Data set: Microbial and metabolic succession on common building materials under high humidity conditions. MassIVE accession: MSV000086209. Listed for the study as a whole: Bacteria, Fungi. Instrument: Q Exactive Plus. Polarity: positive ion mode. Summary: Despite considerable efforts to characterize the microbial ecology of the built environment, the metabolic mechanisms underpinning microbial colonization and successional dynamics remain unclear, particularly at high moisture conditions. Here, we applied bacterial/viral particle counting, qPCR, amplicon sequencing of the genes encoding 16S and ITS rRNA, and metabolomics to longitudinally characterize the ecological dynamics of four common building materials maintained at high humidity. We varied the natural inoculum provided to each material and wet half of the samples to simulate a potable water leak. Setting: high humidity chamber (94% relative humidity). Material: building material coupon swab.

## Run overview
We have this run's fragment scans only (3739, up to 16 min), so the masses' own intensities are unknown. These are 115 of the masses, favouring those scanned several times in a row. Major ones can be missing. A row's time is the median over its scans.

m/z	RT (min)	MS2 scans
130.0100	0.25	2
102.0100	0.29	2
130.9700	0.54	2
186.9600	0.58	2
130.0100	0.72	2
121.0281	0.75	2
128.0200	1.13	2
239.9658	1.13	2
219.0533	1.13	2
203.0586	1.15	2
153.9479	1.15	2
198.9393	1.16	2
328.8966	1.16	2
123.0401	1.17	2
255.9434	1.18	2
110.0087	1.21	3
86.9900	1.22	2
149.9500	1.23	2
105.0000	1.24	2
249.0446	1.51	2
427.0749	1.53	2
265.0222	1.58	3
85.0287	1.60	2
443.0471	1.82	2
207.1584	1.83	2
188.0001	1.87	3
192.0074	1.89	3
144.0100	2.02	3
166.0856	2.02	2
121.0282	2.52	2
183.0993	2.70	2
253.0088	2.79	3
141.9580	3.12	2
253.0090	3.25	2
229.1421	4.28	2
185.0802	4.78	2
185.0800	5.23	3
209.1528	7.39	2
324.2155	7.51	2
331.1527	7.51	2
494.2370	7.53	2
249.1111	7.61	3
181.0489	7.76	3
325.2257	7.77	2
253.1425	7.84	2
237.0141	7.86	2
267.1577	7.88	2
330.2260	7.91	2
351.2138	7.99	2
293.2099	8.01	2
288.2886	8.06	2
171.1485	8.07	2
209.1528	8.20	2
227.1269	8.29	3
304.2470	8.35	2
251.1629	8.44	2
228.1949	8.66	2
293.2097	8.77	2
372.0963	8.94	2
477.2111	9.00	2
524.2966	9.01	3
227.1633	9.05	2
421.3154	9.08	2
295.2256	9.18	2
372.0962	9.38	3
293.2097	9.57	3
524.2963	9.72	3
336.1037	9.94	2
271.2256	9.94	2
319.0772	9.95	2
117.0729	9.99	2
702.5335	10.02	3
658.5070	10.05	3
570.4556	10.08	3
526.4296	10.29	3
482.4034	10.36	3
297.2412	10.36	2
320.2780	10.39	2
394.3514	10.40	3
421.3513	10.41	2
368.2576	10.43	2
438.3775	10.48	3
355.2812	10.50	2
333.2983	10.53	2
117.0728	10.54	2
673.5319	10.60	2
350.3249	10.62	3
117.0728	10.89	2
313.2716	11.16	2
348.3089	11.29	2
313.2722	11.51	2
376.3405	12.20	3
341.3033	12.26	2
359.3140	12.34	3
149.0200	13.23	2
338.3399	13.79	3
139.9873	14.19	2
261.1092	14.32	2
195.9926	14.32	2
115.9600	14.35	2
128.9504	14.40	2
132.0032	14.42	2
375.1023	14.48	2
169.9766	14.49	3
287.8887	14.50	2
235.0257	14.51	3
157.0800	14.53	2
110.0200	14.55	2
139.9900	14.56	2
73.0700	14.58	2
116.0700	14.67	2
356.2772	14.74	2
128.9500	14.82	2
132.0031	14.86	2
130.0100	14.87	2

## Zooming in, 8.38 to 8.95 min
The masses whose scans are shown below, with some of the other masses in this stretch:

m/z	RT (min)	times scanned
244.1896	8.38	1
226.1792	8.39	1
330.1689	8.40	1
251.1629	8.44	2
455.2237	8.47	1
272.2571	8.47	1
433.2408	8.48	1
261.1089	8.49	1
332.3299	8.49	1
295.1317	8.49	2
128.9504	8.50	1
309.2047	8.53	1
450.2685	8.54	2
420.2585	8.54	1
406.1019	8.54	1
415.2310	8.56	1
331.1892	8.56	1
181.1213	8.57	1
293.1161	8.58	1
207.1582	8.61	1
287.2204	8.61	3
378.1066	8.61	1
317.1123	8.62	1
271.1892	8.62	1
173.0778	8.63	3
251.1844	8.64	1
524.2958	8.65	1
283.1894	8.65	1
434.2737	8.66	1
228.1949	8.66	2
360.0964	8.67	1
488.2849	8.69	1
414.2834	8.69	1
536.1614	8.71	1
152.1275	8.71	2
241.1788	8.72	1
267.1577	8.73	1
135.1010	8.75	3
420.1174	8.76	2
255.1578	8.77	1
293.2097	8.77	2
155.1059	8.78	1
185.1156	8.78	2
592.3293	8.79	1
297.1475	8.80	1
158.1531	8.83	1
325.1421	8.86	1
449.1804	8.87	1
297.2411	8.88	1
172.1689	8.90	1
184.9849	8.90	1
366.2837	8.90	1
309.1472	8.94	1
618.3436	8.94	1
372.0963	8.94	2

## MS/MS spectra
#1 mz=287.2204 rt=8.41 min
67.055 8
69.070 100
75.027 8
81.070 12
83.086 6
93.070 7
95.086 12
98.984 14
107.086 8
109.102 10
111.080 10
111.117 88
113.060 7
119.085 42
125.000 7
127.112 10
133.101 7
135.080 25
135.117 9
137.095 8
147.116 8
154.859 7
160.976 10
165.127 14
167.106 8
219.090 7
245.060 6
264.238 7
Assigned product ions: 111.117 C8H15+, 69.070 C5H9+. [M+H]+ of C16H30O4, probably 2,2,4-Trimethyl-1,3-pentadienol diisobutyrate, CC(C)C(=O)OCC(C)(C)C(OC(=O)C(C)C)C(C)C. Class: Carboxylic acids and derivatives.
Chance of each structure for C16H30O4 [M+H]+: 2,2,4-Trimethyl-1,3-pentadienol diisobutyrate, CC(C)C(=O)OCC(C)(C)C(OC(=O)C(C)C)C(C)C, p=0.88 | other, p=0.12

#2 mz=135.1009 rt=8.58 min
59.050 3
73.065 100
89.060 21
[M+H]+ of C6H14O3, probably 2-(2-Ethoxyethoxy)ethanol, CCOCCOCCO. Class: Organooxygen compounds.
Chance of each structure for C6H14O3 [M+H]+: 2-(2-Ethoxyethoxy)ethanol, CCOCCOCCO, p=0.80 | other, p=0.20

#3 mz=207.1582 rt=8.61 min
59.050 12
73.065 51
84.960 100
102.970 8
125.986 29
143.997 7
C10H23O4+; most likely C10H22O4 as [M+H]+. No structure assigned. Much of the strong signal is not assigned to this ion.

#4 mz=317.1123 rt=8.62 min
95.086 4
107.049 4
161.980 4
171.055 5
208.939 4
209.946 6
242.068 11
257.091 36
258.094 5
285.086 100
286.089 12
Assigned ions: 285.086 C15H13N2O4+, 257.091 C14H13N2O3+, 171.055 C10H7N2O+, 95.086 C7H11+. Ion formula probably C16H17N2O5+.

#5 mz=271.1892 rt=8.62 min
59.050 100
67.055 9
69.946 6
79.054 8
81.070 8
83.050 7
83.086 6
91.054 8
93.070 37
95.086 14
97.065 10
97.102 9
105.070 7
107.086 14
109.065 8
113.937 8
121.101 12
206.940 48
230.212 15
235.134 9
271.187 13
Ion formula probably C15H27O4+.

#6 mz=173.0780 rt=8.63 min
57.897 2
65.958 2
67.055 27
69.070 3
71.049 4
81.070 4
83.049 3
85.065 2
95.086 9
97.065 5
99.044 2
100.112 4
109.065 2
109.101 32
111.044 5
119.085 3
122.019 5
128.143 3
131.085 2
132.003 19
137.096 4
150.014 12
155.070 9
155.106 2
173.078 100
Assigned product ions: 97.065 C6H9O+, 83.049 C5H7O+, 81.070 C6H9+, 71.049 C4H7O+, 69.070 C5H9+, 67.055 C5H7+. Ion formula probably C6H14NaO4+.

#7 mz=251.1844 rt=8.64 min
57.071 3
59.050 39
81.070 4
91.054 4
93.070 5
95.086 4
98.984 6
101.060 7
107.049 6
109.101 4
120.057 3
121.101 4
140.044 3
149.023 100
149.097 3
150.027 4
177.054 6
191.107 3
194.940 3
Ion formula probably C12H27O5+. This spectrum alone may not be enough to confirm it. Much of the strong signal is not assigned to this ion.

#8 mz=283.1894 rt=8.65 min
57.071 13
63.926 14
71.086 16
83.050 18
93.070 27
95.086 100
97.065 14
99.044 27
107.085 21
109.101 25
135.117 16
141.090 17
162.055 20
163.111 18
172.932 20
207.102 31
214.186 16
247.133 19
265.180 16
Assigned ions: 99.044 C5H7O2+, 95.086 C7H11+. Composition C16H27O4+; not identified further.

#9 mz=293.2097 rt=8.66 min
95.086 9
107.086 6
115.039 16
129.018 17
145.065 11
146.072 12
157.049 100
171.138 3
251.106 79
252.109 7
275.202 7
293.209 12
Ion formula probably C18H29O3+. This scan alone may not settle the call. Much of the strong signal is not assigned to this ion.

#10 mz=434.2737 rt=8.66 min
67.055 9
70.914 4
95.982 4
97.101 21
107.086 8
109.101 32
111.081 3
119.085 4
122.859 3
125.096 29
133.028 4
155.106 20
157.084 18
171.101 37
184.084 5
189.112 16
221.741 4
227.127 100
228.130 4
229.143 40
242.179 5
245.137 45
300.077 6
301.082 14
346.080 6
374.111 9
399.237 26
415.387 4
Assigned product ions: 245.137 C12H21O5+, 229.143 C12H21O4+, 227.127 C12H19O4+, 171.101 C9H15O3+. Ion formula probably C21H40NO8+.

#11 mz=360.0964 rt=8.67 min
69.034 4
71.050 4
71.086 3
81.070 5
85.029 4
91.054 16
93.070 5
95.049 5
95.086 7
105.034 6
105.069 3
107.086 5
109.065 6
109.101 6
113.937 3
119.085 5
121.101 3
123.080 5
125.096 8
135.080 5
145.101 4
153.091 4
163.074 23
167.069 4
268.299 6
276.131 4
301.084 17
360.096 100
Ion formula probably C20H14N3O4+. Another ion of the same compound would help confirm this.

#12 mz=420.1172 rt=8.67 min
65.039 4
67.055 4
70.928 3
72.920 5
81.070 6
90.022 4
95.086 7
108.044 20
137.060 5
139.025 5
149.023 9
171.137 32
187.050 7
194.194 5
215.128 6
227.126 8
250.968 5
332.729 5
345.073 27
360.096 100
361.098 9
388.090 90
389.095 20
Peaks explained: 388.090 C21H14N3O5+, 360.096 C20H14N3O4+. C22H18N3O6+; most likely C22H17N3O6 as [M+H]+. No structure assigned.
Chance of each structure for C22H17N3O6 [M+H]+: COC(=O)C1=C(C(=O)OC)N(c2ccc(-c3nc4ncccc4o3)c(O)c2)C=CC=C1, p=0.07 | COC(=O)C1=C(C(=O)OC)N(c2ccc(-c3nnc(-c4ccco4)o3)cc2)C=CC=C1, p=0.04 | other, p=0.89

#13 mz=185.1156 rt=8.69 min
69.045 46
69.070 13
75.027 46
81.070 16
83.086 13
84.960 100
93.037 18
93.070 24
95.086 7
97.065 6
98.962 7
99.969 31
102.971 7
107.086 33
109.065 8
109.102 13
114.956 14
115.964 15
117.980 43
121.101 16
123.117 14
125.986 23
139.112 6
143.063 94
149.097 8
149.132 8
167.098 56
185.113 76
Small ions: 123.117 C9H15+, 121.101 C9H13+, 109.065 C7H9O+, 107.086 C8H11+, 97.065 C6H9O+.

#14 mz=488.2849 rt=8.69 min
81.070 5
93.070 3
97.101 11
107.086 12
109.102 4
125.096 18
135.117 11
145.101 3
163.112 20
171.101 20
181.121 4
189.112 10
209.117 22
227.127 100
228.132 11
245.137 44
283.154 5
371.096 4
Formula candidates: C24H42NO9+, score 0.37. Small ions: 135.117 C10H15+, 125.096 C8H13O+, 107.086 C8H11+, 97.101 C7H13+, 81.070 C6H9+.

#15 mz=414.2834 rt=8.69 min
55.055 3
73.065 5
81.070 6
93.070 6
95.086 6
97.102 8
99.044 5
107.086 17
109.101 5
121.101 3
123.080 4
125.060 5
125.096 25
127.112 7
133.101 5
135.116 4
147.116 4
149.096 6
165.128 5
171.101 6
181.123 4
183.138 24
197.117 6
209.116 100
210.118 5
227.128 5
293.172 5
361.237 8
C22H40NO6+; most likely C22H36O6 as [M+NH4]+. No structure assigned.

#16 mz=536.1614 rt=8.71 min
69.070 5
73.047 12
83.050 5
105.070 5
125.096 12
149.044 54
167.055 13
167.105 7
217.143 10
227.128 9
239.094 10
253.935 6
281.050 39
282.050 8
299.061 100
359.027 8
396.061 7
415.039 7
Small ions: 125.096 C8H13O+, 105.070 C8H9+, 69.070 C5H9+.

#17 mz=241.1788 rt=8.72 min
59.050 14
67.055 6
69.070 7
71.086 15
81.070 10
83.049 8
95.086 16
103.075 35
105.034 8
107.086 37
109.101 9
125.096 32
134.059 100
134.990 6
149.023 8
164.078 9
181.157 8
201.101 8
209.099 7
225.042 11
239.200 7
Ion formula probably C14H25O3+.
Chance of each structure for C14H24O3 [M+H]+: CCC(C)COC(=O)C1(C)CCC2(C)OC2C1, p=0.13 | CCC(C)COC(=O)C1(C)CCC2OC2(C)C1, p=0.09 | 4,4,8-trimethyl-12-oxatricyclo[5.4.1.02,5]dodecane-8,9-diol, CC1(C)CC2C3CCC(O)C(C)(O)C(CC21)O3, p=0.03 | other, p=0.75

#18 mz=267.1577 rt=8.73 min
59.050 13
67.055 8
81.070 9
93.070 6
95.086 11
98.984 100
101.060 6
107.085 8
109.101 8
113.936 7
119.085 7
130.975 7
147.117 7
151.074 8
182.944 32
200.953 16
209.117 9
Composition C15H23O4+; not identified further. This scan alone may not settle the call. Much of the strong signal is not assigned to this ion.

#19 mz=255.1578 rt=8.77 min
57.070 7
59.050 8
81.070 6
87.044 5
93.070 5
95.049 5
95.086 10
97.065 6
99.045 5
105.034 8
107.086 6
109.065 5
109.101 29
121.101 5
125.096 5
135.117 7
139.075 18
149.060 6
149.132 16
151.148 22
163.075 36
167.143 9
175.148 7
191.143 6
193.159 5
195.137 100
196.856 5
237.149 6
C14H23O4+; most likely C14H22O4 as [M+H]+. No structure assigned.

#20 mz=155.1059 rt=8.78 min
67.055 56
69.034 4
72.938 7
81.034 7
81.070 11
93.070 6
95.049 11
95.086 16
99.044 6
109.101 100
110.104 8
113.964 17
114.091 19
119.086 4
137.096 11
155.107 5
C9H15O2+; most likely C9H14O2 as [M+H]+. No structure assigned.
Chance of each structure for C9H14O2 [M+H]+: 5-pent-1-enyloxolan-2-one, CCCC=CC1CCC(=O)O1, p=0.14 | other, p=0.86

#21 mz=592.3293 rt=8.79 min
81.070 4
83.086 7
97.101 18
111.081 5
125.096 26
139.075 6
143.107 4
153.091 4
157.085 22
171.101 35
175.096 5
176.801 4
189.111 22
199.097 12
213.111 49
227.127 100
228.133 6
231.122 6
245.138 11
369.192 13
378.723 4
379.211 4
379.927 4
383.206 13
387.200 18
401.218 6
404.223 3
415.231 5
Assigned ions: 227.127 C12H19O4+, 213.111 C11H17O4+, 189.111 C9H17O4+, 171.101 C9H15O3+, 157.085 C8H13O3+, 125.096 C8H13O+. Ion formula probably C28H50NO12+.

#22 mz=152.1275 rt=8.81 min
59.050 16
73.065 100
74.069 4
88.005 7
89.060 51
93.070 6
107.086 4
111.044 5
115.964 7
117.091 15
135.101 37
Tentatively 2-(2-Ethoxyethoxy)ethanol, CCOCCOCCO or a related isomer (C6H14O3, [M+NH4]+). Class: Organooxygen compounds.
Chance of each structure for C6H14O3 [M+NH4]+: 2-(2-Ethoxyethoxy)ethanol, CCOCCOCCO, p=0.50 | other, p=0.50

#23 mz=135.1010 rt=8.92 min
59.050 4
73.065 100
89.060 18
[M+H]+ of C6H14O3, probably 2-(2-Ethoxyethoxy)ethanol, CCOCCOCCO. Class: Organooxygen compounds.
Chance of each structure for C6H14O3 [M+H]+: 2-(2-Ethoxyethoxy)ethanol, CCOCCOCCO, p=0.80 | other, p=0.20

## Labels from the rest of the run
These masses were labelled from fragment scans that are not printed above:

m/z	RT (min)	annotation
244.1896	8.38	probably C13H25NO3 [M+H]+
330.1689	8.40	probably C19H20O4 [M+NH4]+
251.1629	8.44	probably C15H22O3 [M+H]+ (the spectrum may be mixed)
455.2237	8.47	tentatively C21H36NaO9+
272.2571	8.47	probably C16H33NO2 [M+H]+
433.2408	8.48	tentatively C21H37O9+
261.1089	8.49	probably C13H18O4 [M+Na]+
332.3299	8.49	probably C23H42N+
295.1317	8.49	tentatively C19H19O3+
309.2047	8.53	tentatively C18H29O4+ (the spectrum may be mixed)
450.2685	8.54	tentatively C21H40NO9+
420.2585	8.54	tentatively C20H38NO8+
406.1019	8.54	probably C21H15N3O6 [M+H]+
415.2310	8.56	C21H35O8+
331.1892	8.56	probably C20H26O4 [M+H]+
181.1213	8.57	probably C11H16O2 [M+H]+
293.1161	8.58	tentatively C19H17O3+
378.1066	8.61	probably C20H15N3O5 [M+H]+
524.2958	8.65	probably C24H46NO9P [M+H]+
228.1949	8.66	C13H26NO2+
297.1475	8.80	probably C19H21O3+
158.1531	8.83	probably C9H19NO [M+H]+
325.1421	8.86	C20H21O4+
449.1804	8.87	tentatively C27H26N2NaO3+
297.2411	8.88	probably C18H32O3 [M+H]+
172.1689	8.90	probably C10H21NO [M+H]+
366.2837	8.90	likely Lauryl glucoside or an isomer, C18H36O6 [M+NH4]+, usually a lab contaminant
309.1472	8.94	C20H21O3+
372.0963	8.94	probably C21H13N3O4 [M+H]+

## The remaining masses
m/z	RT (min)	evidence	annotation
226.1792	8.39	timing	probably [M+H-H2O]+ of the molecule that gives 244.1896 (C13H25NO3)
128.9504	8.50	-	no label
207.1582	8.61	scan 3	probably C10H22O4 [M+H]+ (the spectrum may be mixed)
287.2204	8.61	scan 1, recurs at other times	likely 2,2,4-Trimethyl-1,3-pentadienol diisobutyrate, C16H30O4 [M+H]+, usually a lab contaminant (perhaps background, or a peak's tail)
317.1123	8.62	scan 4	tentatively C16H17N2O5+
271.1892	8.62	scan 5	tentatively C15H27O4+
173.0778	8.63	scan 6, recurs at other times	tentatively C6H14NaO4+ (perhaps background, or a peak's tail)
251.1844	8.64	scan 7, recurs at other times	tentatively C12H27O5+ (the spectrum may be mixed) (perhaps background, or a peak's tail)
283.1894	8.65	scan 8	C16H27O4+
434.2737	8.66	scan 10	tentatively C21H40NO8+
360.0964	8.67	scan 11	tentatively C20H14N3O4+
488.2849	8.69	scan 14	no label
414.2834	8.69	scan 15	probably C22H36O6 [M+NH4]+
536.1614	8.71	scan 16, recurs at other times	no label (perhaps background, or a peak's tail)
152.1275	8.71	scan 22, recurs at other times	tentatively 2-(2-Ethoxyethoxy)ethanol or an isomer, C6H14O3 [M+NH4]+, usually a lab contaminant (perhaps background, or a peak's tail)
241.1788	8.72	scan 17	tentatively C14H25O3+
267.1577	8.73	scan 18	probably C15H23O4+ (the spectrum may be mixed)
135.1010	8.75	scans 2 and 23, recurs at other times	likely 2-(2-Ethoxyethoxy)ethanol, C6H14O3 [M+H]+, usually a lab contaminant (perhaps background, or a peak's tail)
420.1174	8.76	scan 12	probably C22H17N3O6 [M+H]+
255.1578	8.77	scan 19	probably C14H22O4 [M+H]+
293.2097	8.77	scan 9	tentatively C18H29O3+ (the spectrum may be mixed)
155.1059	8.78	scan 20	probably C9H14O2 [M+H]+
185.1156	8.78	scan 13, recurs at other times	no label (perhaps background, or a peak's tail)
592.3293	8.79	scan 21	tentatively C28H50NO12+
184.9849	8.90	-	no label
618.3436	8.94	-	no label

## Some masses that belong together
- At 8.38 min, 2 masses probably come from one molecule, C13H25NO3: 244.1896 [M+H]+ and 226.1792 [M+H-H2O]+.